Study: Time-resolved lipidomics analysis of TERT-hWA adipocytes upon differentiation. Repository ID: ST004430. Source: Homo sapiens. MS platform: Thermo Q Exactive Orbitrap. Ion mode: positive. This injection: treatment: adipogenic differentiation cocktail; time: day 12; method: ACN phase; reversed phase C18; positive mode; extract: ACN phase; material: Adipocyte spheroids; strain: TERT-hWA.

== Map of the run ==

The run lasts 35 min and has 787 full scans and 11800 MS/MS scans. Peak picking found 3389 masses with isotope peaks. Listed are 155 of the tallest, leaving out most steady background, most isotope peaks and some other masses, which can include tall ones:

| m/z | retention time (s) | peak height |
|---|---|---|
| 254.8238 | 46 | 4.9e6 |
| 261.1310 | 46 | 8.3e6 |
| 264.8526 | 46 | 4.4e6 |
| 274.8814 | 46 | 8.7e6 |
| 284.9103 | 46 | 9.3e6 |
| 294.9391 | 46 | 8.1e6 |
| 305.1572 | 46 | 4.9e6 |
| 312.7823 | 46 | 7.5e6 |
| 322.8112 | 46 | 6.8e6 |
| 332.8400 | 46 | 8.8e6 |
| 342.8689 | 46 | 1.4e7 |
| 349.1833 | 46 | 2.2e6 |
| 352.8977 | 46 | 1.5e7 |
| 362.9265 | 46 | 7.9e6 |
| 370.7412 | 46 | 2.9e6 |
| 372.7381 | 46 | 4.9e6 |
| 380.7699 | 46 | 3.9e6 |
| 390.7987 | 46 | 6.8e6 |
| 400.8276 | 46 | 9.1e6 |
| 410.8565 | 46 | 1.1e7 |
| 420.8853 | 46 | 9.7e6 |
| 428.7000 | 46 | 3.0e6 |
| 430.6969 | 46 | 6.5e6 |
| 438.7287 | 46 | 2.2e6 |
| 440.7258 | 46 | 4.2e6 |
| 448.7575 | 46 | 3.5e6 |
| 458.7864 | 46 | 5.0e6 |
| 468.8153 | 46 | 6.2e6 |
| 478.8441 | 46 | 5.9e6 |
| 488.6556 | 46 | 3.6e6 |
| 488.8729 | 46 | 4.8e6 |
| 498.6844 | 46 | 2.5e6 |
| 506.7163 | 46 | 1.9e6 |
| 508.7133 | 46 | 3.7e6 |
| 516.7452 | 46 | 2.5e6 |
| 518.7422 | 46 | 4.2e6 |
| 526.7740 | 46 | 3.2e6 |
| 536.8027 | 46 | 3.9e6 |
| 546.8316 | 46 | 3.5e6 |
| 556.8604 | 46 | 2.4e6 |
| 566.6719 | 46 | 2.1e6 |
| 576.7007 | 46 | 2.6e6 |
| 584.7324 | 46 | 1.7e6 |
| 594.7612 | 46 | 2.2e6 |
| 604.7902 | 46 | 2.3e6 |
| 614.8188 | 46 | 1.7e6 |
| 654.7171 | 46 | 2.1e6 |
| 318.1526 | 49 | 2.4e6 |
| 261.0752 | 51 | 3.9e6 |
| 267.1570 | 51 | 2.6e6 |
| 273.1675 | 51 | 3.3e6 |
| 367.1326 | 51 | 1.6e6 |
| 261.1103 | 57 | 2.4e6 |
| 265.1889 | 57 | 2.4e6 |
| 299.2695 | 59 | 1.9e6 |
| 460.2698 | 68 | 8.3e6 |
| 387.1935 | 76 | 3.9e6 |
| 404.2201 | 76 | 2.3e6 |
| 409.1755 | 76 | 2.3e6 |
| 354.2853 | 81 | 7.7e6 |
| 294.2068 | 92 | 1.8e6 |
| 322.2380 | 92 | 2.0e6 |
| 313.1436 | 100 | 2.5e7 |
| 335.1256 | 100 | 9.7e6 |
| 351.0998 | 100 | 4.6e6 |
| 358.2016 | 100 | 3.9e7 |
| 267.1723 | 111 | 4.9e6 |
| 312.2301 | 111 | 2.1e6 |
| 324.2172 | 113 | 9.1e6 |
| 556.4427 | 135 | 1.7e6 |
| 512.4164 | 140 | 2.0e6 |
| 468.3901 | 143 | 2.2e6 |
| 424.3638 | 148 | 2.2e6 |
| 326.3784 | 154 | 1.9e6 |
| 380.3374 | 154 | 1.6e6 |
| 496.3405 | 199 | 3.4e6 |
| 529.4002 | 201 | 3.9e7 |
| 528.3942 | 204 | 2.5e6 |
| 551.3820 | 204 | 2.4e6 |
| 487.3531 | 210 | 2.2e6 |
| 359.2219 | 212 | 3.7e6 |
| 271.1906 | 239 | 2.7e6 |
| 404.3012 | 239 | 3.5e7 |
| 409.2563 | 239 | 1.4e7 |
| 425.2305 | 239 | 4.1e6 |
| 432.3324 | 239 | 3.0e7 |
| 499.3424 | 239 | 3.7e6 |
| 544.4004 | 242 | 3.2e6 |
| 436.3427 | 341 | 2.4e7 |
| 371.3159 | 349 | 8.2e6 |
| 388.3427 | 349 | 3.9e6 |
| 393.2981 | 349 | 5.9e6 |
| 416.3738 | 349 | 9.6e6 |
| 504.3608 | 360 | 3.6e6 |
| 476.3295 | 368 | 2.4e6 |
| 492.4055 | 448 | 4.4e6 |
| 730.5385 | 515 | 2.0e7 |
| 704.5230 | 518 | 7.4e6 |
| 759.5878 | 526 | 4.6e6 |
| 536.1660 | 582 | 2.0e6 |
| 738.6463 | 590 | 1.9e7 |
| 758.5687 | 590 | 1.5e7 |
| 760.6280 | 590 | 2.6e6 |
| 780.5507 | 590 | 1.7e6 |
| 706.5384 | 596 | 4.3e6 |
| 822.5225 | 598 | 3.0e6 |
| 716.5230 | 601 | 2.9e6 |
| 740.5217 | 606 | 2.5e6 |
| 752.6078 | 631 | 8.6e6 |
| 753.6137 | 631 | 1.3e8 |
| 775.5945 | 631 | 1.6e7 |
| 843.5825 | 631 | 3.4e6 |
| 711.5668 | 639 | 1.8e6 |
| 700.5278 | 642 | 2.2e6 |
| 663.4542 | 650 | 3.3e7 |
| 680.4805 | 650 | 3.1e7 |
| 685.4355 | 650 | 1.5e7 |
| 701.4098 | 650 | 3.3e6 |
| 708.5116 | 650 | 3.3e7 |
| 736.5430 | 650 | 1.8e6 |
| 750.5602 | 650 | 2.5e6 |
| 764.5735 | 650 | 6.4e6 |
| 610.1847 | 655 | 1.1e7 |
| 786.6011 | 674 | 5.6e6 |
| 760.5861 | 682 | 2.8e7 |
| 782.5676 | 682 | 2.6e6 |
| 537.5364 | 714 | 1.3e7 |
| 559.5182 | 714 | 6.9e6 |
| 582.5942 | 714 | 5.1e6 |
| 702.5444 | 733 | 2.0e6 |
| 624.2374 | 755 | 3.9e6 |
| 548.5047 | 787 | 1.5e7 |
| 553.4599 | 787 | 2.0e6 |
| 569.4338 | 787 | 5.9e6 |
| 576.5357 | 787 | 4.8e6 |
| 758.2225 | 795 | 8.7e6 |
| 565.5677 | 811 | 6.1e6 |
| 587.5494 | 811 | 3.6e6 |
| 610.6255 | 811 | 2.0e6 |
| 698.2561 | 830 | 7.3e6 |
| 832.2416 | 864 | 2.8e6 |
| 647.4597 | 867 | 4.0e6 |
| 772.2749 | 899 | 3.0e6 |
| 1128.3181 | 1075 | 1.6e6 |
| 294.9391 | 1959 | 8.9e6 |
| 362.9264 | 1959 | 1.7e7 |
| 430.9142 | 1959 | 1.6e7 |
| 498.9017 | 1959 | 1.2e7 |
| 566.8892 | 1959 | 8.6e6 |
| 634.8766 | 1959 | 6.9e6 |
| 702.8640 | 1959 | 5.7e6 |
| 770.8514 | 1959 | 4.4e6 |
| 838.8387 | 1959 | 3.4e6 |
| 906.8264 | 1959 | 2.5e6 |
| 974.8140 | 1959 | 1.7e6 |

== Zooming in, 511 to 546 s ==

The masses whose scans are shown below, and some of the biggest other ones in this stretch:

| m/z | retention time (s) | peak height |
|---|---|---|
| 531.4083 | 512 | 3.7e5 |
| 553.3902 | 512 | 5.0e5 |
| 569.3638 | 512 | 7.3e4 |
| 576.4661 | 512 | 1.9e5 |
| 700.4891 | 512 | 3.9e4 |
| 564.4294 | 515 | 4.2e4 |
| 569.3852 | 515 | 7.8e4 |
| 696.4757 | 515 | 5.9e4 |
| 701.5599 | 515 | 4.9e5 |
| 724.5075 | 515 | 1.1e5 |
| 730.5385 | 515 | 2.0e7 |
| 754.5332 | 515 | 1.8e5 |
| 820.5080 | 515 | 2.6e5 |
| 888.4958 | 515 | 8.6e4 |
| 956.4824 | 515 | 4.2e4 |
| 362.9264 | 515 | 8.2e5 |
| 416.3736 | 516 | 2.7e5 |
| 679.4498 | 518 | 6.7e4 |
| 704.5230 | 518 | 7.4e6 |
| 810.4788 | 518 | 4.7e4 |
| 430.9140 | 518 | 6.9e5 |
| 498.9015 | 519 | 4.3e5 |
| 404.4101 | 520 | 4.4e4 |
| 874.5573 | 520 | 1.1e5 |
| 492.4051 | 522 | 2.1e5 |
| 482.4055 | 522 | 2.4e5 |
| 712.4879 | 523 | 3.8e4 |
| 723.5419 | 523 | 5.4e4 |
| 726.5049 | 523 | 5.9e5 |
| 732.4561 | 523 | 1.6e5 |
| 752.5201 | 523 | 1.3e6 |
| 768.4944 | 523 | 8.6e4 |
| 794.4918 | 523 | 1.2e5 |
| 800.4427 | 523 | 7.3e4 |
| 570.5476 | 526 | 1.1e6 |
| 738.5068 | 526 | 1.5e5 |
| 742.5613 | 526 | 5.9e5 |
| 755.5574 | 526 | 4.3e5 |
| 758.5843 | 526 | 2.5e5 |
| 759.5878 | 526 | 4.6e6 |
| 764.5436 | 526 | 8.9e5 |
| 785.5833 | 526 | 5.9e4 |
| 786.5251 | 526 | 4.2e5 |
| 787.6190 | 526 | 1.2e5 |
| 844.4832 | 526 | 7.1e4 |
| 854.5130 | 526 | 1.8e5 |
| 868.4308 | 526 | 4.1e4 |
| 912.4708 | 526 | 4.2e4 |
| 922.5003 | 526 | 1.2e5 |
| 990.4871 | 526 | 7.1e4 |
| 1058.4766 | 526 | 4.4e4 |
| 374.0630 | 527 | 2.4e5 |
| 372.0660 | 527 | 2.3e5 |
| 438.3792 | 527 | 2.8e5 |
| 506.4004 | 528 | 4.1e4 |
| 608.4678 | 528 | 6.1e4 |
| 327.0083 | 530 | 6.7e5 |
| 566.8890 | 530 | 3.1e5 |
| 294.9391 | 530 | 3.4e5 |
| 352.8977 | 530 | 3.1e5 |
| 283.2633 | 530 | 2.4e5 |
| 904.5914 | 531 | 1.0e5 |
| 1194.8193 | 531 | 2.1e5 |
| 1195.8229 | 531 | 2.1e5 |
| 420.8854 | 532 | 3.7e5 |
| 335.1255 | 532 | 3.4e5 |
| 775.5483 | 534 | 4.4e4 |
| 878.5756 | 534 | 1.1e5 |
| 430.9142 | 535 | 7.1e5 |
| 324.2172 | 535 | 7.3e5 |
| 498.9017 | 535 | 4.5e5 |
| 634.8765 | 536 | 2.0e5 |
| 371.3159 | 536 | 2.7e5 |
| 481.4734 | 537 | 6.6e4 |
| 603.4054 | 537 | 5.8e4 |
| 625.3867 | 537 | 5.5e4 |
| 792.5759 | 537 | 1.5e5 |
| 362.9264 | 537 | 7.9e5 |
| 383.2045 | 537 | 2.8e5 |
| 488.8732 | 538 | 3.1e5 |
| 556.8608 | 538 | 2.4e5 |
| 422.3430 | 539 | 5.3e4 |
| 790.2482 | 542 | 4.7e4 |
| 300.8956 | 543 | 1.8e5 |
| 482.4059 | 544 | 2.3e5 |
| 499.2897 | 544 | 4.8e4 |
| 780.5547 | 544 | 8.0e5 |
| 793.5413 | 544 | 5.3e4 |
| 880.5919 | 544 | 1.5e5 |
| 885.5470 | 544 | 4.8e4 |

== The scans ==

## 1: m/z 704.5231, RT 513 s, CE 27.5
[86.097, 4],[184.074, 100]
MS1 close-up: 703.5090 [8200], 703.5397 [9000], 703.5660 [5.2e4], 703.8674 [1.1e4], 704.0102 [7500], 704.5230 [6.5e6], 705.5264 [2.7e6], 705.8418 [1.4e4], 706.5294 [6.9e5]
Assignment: Lipid PC 30:1 (C38H74NO8P, [M+H]+); chains and positions are not fixed.
Peak formulas, by exact mass:
  184.074 C5H15NO4P+
  86.097 C5H12N+

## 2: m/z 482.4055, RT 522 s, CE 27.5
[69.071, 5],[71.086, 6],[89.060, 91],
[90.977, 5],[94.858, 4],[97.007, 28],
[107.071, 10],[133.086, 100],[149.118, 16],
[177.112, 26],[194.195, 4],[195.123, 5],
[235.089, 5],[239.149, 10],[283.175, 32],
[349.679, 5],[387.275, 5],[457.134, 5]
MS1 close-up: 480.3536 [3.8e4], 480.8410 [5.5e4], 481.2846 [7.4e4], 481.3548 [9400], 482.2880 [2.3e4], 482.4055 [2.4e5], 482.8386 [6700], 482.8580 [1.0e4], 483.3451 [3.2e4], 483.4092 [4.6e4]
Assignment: C25H56NO7+; most likely C25H52O7 as [M+NH4]+. No structure assigned. Class: Organooxygen compounds.
Peak formulas, by exact mass:
  283.175 C12H27O7+ (C13H29N lost)
  239.149 C10H23O6+
  195.123 C8H19O5+
  149.118 C7H17O3+
  107.071 C4H11O3+
  71.086 C5H11+
  69.071 C5H9+
Candidates for C25H52O7 [M+NH4]+, with the chance of each:
  0.27 CCCCCCCCCCCCCOCCOCCOCCOCCOCCOCCO
  0.08 CCCCCCCCCCCC(C)OCCOCCOCCOCCOCCOCCO (in silico)
  0.65 something else

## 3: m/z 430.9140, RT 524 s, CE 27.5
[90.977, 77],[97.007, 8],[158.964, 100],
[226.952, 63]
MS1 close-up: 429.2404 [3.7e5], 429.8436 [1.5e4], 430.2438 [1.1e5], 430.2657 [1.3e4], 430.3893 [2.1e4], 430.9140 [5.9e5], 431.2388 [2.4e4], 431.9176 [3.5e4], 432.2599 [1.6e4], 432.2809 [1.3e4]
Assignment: Reads as salt cluster ion.

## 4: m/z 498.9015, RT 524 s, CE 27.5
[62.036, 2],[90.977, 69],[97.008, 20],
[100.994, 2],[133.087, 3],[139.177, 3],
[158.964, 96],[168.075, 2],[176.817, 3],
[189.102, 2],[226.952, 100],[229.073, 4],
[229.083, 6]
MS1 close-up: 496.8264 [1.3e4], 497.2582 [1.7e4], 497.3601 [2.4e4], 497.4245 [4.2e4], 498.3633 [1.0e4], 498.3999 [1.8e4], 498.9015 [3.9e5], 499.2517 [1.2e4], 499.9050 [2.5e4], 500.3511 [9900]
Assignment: Reads as salt cluster ion.

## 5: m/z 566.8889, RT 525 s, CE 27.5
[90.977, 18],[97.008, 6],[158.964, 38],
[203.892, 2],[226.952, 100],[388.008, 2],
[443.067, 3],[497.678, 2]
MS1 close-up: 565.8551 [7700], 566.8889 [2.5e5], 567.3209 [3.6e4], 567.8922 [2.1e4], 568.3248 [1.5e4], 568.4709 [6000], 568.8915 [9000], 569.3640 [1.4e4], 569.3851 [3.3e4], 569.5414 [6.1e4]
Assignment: Reads as salt cluster ion.

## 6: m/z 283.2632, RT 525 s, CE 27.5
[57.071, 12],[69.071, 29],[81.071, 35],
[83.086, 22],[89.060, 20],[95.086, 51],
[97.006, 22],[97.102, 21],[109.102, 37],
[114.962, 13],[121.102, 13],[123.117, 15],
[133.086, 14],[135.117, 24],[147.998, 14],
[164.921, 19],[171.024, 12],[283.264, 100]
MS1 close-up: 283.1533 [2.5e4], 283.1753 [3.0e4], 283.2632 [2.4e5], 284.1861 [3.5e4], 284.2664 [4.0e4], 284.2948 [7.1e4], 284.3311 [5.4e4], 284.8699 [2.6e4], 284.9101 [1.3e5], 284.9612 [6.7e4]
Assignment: C18H35O2+; most likely C18H34O2 as [M+H]+. No structure assigned.
Peak formulas, by exact mass:
  283.264 C18H35O2+ (precursor)
  135.117 C10H15+
  123.117 C9H15+ (C9H20O2 lost)
  121.102 C9H13+
  109.102 C8H13+ (C10H22O2 lost)
  97.102 C7H13+ (C11H22O2 lost)
  95.086 C7H11+ (C11H24O2 lost)
  83.086 C6H11+
  81.071 C6H9+
  69.071 C5H9+
  57.071 C4H9+

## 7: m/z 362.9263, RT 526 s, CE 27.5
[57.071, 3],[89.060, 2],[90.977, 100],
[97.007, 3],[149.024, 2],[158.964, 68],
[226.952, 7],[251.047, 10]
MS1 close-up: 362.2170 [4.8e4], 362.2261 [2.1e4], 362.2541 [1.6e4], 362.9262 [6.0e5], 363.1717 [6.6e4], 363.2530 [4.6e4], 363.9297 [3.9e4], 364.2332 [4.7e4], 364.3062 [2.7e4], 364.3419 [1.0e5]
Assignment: Reads as salt cluster ion.

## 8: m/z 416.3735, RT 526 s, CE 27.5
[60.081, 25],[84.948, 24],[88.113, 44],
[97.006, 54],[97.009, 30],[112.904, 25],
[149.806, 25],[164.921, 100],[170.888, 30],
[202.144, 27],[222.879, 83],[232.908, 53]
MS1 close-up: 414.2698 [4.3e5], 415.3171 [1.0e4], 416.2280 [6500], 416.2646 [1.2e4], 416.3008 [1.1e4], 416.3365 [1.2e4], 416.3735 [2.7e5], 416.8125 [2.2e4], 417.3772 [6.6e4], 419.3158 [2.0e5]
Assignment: Tentative composition C24H50NO4+. Some main peaks are unassigned, so the spectrum may be mixed.

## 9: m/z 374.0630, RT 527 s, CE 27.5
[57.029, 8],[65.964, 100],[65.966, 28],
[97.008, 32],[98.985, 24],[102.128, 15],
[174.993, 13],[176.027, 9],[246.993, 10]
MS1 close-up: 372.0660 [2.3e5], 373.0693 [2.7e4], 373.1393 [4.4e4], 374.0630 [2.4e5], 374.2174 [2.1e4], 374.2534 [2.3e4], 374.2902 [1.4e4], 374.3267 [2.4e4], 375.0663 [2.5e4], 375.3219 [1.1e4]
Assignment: Reads as inorganic or metal-containing ion. This scan alone may not settle the call.

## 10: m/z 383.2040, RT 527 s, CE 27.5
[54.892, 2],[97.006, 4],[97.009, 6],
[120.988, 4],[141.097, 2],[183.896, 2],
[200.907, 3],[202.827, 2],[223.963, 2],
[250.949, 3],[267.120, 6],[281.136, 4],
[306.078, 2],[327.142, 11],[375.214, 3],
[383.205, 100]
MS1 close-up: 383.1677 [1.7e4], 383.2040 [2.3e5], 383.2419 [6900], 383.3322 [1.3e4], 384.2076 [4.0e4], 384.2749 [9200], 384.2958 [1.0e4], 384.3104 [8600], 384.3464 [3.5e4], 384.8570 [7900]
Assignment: [M+Na]+ of C18H32O7, probably Tributyl citrate, CCCCOC(=O)CC(O)(CC(=O)OCCCC)C(=O)OCCCC.

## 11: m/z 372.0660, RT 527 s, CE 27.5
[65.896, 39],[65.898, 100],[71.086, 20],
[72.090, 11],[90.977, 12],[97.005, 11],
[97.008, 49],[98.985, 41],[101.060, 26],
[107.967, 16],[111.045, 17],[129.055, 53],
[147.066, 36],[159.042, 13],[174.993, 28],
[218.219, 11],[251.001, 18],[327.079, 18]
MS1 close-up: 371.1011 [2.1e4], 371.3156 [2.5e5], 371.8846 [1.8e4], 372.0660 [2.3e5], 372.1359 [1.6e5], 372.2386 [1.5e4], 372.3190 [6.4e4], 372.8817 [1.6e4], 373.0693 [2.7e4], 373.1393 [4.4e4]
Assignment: By mass alone: 147.066 C6H11O4+, 129.055 C6H9O3+, 111.045 C6H7O2+, 101.060 C5H9O2+. The spectrum may be mixed.

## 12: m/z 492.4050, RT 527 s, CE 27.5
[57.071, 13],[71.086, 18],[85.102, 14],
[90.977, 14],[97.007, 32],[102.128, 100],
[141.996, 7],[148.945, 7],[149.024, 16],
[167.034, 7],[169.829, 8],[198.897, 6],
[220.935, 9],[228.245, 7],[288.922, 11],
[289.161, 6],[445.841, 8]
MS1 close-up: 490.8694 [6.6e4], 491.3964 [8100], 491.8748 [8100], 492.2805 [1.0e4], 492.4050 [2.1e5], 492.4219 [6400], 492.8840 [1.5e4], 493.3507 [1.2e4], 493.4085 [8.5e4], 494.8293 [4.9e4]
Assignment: Tentative composition C30H54NO4+. Class: Benzene and substituted derivatives.
Peak formulas, by exact mass:
  167.034 C8H7O4+
  149.024 C8H5O3+
  85.102 C6H13+
  71.086 C5H11+
  57.071 C4H9+

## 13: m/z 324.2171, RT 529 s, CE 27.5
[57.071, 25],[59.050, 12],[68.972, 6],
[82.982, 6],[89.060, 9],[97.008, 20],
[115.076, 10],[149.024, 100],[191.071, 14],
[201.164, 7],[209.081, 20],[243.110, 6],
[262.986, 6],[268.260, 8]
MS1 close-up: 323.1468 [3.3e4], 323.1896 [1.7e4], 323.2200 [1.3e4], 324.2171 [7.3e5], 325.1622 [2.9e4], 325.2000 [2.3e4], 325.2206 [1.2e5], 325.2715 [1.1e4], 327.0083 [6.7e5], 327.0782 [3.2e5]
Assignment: C18H30NO4+; most likely C18H26O4 as [M+NH4]+. No structure assigned. Class: Benzene and substituted derivatives.
Peak formulas, by exact mass:
  209.081 C11H13O4+ (C7H17N lost)
  201.164 C15H21+ (C3H9NO4 lost)
  149.024 C8H5O3+
  115.076 C6H11O2+
  59.050 C3H7O+
  57.071 C4H9+
Candidates for C18H26O4 [M+NH4]+, with the chance of each:
  0.16 2-O-heptyl 1-O-propyl benzene-1,2-dicarboxylate, CCCCCCCOC(=O)c1ccccc1C(=O)OCCC
  0.06 CCCOC(=O)c1ccccc1C(=O)OC(C(C)C)C(C)C
  0.05 4-O-heptyl 1-O-propyl benzene-1,4-dicarboxylate, CCCCCCCOC(=O)c1ccc(C(=O)OCCC)cc1
  0.03 3-O-heptyl 1-O-propyl benzene-1,3-dicarboxylate, CCCCCCCOC(=O)c1cccc(C(=O)OCCC)c1
  0.70 something else

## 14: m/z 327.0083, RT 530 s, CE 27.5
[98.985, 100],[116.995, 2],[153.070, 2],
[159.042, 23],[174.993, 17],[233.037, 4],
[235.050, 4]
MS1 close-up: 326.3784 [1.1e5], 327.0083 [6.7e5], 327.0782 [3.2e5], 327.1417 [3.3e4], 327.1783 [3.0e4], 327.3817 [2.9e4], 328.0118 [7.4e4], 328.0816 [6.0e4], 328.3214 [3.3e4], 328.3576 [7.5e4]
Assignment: Tentative composition C9H19Cl3O4P+.

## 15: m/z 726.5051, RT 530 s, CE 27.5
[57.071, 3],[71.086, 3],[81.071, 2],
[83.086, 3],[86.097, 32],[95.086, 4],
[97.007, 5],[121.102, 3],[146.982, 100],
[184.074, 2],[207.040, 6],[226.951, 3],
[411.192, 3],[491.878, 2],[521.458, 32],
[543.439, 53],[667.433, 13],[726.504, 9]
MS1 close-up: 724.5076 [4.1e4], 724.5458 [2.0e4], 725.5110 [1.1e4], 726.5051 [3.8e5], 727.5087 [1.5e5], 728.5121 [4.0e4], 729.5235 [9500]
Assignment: This mass peaks at the same time as that of scan 1, and together they fit one molecule, C38H74NO8P, as [M+H]+ there and [M+Na]+ here. Likely the lipid PC 30:1 (C38H74NO8P, [M+Na]+).
Peak formulas, by exact mass:
  726.504 C38H74NNaO8P+ (precursor)
  667.433 C35H65NaO8P+ (C3H9N lost)
  543.439 C33H60NaO4+ (C5H14NO4P lost)
  521.458 C33H61O4+
  207.040 C5H13NaO5P+
  146.982 C2H5NaO4P+
  86.097 C5H12N+

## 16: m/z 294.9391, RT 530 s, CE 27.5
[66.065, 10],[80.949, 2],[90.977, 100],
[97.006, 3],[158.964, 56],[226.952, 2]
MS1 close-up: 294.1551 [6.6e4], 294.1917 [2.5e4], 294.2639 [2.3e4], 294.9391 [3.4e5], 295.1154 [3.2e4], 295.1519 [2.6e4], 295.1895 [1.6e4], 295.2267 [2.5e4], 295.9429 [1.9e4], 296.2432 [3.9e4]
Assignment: Reads as salt cluster ion.

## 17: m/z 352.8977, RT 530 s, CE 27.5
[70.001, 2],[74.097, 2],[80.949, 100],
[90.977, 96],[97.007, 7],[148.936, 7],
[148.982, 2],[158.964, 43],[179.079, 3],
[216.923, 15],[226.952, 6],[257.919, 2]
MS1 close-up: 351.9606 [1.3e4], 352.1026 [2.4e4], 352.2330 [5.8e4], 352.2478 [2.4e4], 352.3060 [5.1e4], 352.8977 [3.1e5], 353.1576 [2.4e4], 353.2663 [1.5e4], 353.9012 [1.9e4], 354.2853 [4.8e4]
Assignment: Reads as inorganic or metal-containing ion.

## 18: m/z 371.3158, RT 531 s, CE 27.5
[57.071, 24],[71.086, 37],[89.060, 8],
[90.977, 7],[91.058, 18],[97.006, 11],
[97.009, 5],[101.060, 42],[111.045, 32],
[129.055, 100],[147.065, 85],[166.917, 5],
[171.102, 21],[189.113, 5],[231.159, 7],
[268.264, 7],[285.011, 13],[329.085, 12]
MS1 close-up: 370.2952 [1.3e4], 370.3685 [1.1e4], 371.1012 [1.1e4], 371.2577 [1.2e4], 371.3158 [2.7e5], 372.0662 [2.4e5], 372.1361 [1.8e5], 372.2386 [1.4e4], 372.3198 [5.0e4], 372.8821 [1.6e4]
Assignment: [M+H]+ of C22H42O4; best candidate, uncertain: Di(2-ethylhexyl) adipate, CCCCC(CC)COC(=O)CCCCC(=O)OCC(CC)CCCC. Class: Fatty Acyls.
Peak formulas, by exact mass:
  231.159 C12H23O4+ (C10H20 lost)
  189.113 C9H17O4+ (C13H26 lost)
  171.102 C9H15O3+
  147.065 C6H11O4+
  129.055 C6H9O3+
  111.045 C6H7O2+
  101.060 C5H9O2+
  71.086 C5H11+
  57.071 C4H9+
Candidates for C22H42O4 [M+H]+, with the chance of each:
  0.66 Di(2-ethylhexyl) adipate, CCCCC(CC)COC(=O)CCCCC(=O)OCC(CC)CCCC
  0.08 Dioctyl adipate, CCCCCCCCOC(=O)CCCCC(=O)OCCCCCCCC
  0.26 something else

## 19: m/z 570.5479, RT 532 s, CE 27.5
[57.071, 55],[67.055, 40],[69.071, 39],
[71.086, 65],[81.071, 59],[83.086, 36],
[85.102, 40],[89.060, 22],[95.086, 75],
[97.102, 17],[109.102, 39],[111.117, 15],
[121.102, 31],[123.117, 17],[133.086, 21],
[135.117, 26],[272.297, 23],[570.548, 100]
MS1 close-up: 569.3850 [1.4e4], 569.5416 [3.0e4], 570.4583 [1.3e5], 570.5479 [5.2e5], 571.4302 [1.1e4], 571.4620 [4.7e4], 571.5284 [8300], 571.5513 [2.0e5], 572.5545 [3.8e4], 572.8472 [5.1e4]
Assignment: By mass alone: 135.117 C10H15+, 133.086 C6H13O3+, 123.117 C9H15+, 121.102 C9H13+, 111.117 C8H15+, 109.102 C8H13+, 97.102 C7H13+, 95.086 C7H11+, 89.060 C4H9O2+, 85.102 C6H13+, 83.086 C6H11+. Commonly read as 133.086 (polyethylene glycol unit), 89.060 (polyethylene glycol unit), though other structures fit.

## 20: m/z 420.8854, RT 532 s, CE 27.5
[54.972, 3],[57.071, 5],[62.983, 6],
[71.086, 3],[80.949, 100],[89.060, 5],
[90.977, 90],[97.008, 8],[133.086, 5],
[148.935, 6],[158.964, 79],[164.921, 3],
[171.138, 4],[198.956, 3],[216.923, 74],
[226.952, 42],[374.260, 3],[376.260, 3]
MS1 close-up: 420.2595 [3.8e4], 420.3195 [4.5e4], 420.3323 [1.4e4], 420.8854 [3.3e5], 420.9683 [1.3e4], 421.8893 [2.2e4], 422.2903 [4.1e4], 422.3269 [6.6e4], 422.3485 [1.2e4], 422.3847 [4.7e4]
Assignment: Reads as inorganic or metal-containing ion.

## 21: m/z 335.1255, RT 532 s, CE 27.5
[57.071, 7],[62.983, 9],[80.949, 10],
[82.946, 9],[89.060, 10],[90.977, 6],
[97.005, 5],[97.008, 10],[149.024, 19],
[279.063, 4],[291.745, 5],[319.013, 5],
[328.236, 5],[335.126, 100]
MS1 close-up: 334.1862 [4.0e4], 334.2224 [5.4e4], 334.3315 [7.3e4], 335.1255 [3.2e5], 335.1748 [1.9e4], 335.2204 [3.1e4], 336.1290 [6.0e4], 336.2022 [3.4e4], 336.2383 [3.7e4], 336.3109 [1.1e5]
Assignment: Composition C19H20NaO4+; not identified further. This ion alone may not settle the call.

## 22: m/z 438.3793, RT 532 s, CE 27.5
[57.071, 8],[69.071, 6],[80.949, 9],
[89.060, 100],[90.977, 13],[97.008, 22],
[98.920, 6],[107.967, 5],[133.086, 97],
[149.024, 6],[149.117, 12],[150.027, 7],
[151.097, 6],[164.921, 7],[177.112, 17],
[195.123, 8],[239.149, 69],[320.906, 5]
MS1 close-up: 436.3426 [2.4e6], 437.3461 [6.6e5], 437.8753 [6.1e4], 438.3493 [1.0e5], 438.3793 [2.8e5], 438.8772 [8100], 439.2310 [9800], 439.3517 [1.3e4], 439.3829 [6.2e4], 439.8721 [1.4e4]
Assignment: C23H52NO6+; most likely C23H48O6 as [M+NH4]+. No structure assigned. Class: Organooxygen compounds.
Peak formulas, by exact mass:
  239.149 C10H23O6+ (C13H29N lost)
  195.123 C8H19O5+
  151.097 C6H15O4+
  149.117 C7H17O3+
  69.071 C5H9+
  57.071 C4H9+

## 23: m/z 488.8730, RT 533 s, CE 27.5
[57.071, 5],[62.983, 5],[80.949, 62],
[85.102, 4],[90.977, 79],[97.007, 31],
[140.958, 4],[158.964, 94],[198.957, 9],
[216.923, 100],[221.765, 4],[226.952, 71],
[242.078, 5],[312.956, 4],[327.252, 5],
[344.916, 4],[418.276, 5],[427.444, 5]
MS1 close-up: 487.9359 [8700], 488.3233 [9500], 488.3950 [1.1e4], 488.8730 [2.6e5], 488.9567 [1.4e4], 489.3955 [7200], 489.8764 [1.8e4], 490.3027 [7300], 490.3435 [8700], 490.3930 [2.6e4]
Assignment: Reads as inorganic or metal-containing ion.

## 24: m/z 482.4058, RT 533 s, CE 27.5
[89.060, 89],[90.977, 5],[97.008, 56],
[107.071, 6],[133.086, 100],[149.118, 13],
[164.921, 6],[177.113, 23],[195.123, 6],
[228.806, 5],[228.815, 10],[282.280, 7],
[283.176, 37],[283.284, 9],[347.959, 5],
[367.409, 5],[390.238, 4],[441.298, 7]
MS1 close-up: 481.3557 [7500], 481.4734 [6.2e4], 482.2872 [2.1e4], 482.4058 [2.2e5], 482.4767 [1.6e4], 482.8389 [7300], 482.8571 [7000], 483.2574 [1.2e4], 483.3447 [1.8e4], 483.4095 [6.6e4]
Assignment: C25H56NO7+; most likely C25H52O7 as [M+NH4]+. No structure assigned. Class: Organooxygen compounds.
Peak formulas, by exact mass:
  283.176 C12H27O7+ (C13H29N lost)
  195.123 C8H19O5+
  149.118 C7H17O3+
  107.071 C4H11O3+
Candidates for C25H52O7 [M+NH4]+, with the chance of each:
  0.27 CCCCCCCCCCCCCOCCOCCOCCOCCOCCOCCO
  0.08 CCCCCCCCCCCC(C)OCCOCCOCCOCCOCCOCCO (in silico)
  0.65 something else

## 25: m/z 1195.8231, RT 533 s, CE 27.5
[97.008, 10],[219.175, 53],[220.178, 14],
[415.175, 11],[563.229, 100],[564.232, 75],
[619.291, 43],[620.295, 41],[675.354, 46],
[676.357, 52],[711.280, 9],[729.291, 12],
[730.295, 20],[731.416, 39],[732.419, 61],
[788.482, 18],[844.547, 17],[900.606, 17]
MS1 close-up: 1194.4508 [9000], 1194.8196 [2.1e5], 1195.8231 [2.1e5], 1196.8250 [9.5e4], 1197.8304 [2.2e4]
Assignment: Unknown.

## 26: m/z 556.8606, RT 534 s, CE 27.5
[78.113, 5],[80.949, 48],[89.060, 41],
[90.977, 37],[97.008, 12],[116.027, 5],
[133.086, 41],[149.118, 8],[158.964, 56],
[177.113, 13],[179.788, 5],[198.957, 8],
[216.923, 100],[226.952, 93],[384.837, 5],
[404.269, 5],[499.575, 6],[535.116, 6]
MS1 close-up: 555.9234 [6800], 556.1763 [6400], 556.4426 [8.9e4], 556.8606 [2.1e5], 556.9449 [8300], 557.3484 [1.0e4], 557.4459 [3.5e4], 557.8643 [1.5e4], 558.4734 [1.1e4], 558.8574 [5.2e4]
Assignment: Reads as inorganic or metal-containing ion.

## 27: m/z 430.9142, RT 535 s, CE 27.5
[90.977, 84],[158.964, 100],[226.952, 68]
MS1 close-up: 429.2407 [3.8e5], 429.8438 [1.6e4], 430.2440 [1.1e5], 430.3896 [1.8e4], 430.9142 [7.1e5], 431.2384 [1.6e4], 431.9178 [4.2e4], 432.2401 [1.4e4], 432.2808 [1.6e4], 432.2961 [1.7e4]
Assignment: Reads as salt cluster ion.

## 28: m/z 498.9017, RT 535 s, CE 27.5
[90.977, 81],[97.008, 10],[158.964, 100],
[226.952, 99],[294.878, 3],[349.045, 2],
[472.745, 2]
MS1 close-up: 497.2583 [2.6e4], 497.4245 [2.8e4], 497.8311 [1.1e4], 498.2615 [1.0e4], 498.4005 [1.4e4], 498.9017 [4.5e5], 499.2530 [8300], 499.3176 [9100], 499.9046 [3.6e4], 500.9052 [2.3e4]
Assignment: Reads as salt cluster ion.

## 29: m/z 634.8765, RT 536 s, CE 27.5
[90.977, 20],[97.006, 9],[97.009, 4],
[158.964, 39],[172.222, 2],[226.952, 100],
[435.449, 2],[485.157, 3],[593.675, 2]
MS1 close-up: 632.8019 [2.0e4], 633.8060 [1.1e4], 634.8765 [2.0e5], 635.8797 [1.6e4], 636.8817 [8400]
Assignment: Reads as salt cluster ion.

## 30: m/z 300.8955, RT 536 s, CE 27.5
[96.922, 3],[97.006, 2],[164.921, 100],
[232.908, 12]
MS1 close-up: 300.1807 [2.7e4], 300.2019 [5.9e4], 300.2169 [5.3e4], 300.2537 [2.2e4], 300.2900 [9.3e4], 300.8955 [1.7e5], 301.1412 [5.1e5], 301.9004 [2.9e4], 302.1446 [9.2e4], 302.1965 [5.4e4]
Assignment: Reads as inorganic or metal-containing ion. The spectrum may be mixed.

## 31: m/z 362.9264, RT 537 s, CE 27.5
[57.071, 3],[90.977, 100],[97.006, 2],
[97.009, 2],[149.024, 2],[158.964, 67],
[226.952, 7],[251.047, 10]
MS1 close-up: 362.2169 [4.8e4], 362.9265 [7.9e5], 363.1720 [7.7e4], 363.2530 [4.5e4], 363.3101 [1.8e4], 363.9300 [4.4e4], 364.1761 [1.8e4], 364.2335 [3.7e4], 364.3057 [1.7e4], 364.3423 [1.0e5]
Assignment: Reads as salt cluster ion.

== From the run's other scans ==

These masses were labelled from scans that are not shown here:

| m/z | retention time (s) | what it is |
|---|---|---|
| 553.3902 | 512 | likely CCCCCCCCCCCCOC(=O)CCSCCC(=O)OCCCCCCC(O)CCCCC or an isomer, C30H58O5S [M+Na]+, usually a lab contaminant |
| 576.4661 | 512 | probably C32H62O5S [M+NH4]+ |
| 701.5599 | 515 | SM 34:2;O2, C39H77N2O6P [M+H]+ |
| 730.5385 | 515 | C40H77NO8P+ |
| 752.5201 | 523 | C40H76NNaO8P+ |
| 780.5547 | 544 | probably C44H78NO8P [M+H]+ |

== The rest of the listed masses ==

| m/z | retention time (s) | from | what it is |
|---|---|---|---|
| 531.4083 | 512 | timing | probably [M+H]+ of the molecule that gives 553.3902 (likely CCCCCCCCCCCCOC(=O)CCSCCC(=O)OCCCCCCC(O)CCCCC or an isomer), usually a lab contaminant |
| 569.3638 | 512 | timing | probably [M+K]+ of the molecule that gives 553.3902 (likely CCCCCCCCCCCCOC(=O)CCSCCC(=O)OCCCCCCC(O)CCCCC or an isomer), usually a lab contaminant |
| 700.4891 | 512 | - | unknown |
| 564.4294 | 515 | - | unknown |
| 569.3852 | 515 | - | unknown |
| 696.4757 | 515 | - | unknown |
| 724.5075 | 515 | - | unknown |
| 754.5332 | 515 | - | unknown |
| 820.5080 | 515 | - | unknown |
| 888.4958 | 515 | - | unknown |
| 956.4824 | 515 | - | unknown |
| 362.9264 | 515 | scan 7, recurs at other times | probably a salt cluster ion (perhaps background, or a peak's tail) |
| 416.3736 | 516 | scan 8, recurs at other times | tentatively C24H50NO4+ (the spectrum may be mixed) (perhaps background, or a peak's tail) |
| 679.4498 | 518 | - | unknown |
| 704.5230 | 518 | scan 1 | PC 30:1, C38H74NO8P [M+H]+ |
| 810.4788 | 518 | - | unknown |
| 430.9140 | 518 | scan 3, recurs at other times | probably a salt cluster ion (perhaps background, or a peak's tail) |
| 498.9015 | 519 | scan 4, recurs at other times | probably a salt cluster ion (perhaps background, or a peak's tail) |
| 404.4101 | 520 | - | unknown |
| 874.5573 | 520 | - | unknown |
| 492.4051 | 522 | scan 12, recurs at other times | tentatively C30H54NO4+ (perhaps background, or a peak's tail) |
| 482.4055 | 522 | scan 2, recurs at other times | probably C25H52O7 [M+NH4]+ (perhaps background, or a peak's tail) |
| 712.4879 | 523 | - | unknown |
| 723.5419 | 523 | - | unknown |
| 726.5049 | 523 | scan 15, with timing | probably [M+Na]+ of the molecule that gives 704.5230 (PC 30:1) |
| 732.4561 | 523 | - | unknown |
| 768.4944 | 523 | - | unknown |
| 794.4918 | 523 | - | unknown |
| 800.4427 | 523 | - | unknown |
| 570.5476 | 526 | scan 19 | unknown |
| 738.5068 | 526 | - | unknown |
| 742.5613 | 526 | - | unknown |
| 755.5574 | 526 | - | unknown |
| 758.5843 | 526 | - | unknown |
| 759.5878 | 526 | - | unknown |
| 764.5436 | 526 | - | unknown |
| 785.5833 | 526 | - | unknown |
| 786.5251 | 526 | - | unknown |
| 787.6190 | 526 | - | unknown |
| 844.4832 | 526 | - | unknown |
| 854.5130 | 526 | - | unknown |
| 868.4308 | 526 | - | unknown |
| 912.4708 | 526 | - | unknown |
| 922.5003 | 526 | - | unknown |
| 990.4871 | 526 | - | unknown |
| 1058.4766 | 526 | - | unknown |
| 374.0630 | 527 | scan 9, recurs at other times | probably an inorganic or metal-containing ion (perhaps background, or a peak's tail) |
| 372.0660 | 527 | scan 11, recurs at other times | unknown (perhaps background, or a peak's tail) |
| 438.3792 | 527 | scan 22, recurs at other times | probably C23H48O6 [M+NH4]+ (perhaps background, or a peak's tail) |
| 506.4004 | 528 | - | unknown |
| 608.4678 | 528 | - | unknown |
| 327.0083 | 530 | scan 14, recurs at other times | tentatively C9H19Cl3O4P+ (perhaps background, or a peak's tail) |
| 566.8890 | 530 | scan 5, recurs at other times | probably a salt cluster ion (perhaps background, or a peak's tail) |
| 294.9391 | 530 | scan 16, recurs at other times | probably a salt cluster ion (perhaps background, or a peak's tail) |
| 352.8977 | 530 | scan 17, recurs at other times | probably an inorganic or metal-containing ion (perhaps background, or a peak's tail) |
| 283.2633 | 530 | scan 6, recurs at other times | probably C18H34O2 [M+H]+ (perhaps background, or a peak's tail) |
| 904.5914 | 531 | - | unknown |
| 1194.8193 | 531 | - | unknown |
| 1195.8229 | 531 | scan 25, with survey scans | probably an isotope peak of 1194.8193 |
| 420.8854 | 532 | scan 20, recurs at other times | probably an inorganic or metal-containing ion (perhaps background, or a peak's tail) |
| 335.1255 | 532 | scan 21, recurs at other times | probably C19H20NaO4+ (perhaps background, or a peak's tail) |
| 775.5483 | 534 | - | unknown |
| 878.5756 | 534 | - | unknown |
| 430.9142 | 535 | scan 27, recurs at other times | probably a salt cluster ion (perhaps background, or a peak's tail) |
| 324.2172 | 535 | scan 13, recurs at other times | probably C18H26O4 [M+NH4]+ (perhaps background, or a peak's tail) |
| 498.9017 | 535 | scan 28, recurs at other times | probably a salt cluster ion (perhaps background, or a peak's tail) |
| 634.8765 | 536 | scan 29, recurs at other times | probably a salt cluster ion (perhaps background, or a peak's tail) |
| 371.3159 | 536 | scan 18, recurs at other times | tentatively Di(2-ethylhexyl) adipate, C22H42O4 [M+H]+, usually a lab contaminant (perhaps background, or a peak's tail) |
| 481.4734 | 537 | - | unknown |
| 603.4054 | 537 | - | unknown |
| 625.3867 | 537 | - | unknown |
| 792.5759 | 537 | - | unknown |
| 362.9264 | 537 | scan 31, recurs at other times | probably a salt cluster ion (perhaps background, or a peak's tail) |
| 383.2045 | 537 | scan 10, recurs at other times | likely Tributyl citrate, C18H32O7 [M+Na]+, usually a lab contaminant (perhaps background, or a peak's tail) |
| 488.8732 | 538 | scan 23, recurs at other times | probably an inorganic or metal-containing ion (perhaps background, or a peak's tail) |
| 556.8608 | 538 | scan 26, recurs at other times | probably an inorganic or metal-containing ion (perhaps background, or a peak's tail) |
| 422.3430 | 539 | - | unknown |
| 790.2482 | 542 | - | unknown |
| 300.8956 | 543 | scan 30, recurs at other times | probably an inorganic or metal-containing ion (perhaps background, or a peak's tail) |
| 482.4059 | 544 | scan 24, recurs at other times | probably C25H52O7 [M+NH4]+ (perhaps background, or a peak's tail) |
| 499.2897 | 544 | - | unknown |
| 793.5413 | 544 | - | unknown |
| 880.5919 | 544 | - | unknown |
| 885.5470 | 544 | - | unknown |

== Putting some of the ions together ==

- At 512 s, 3 masses probably come from one molecule, likely CCCCCCCCCCCCOC(=O)CCSCCC(=O)OCCCCCCC(O)CCCCC or an isomer (C30H58O5S), usually a lab contaminant: 553.3902 [M+Na]+, 531.4083 [M+H]+ and 569.3638 [M+K]+.
- At 518 s, 2 masses probably come from one molecule, PC 30:1 (C38H74NO8P): 704.5230 [M+H]+ and 726.5049 [M+Na]+.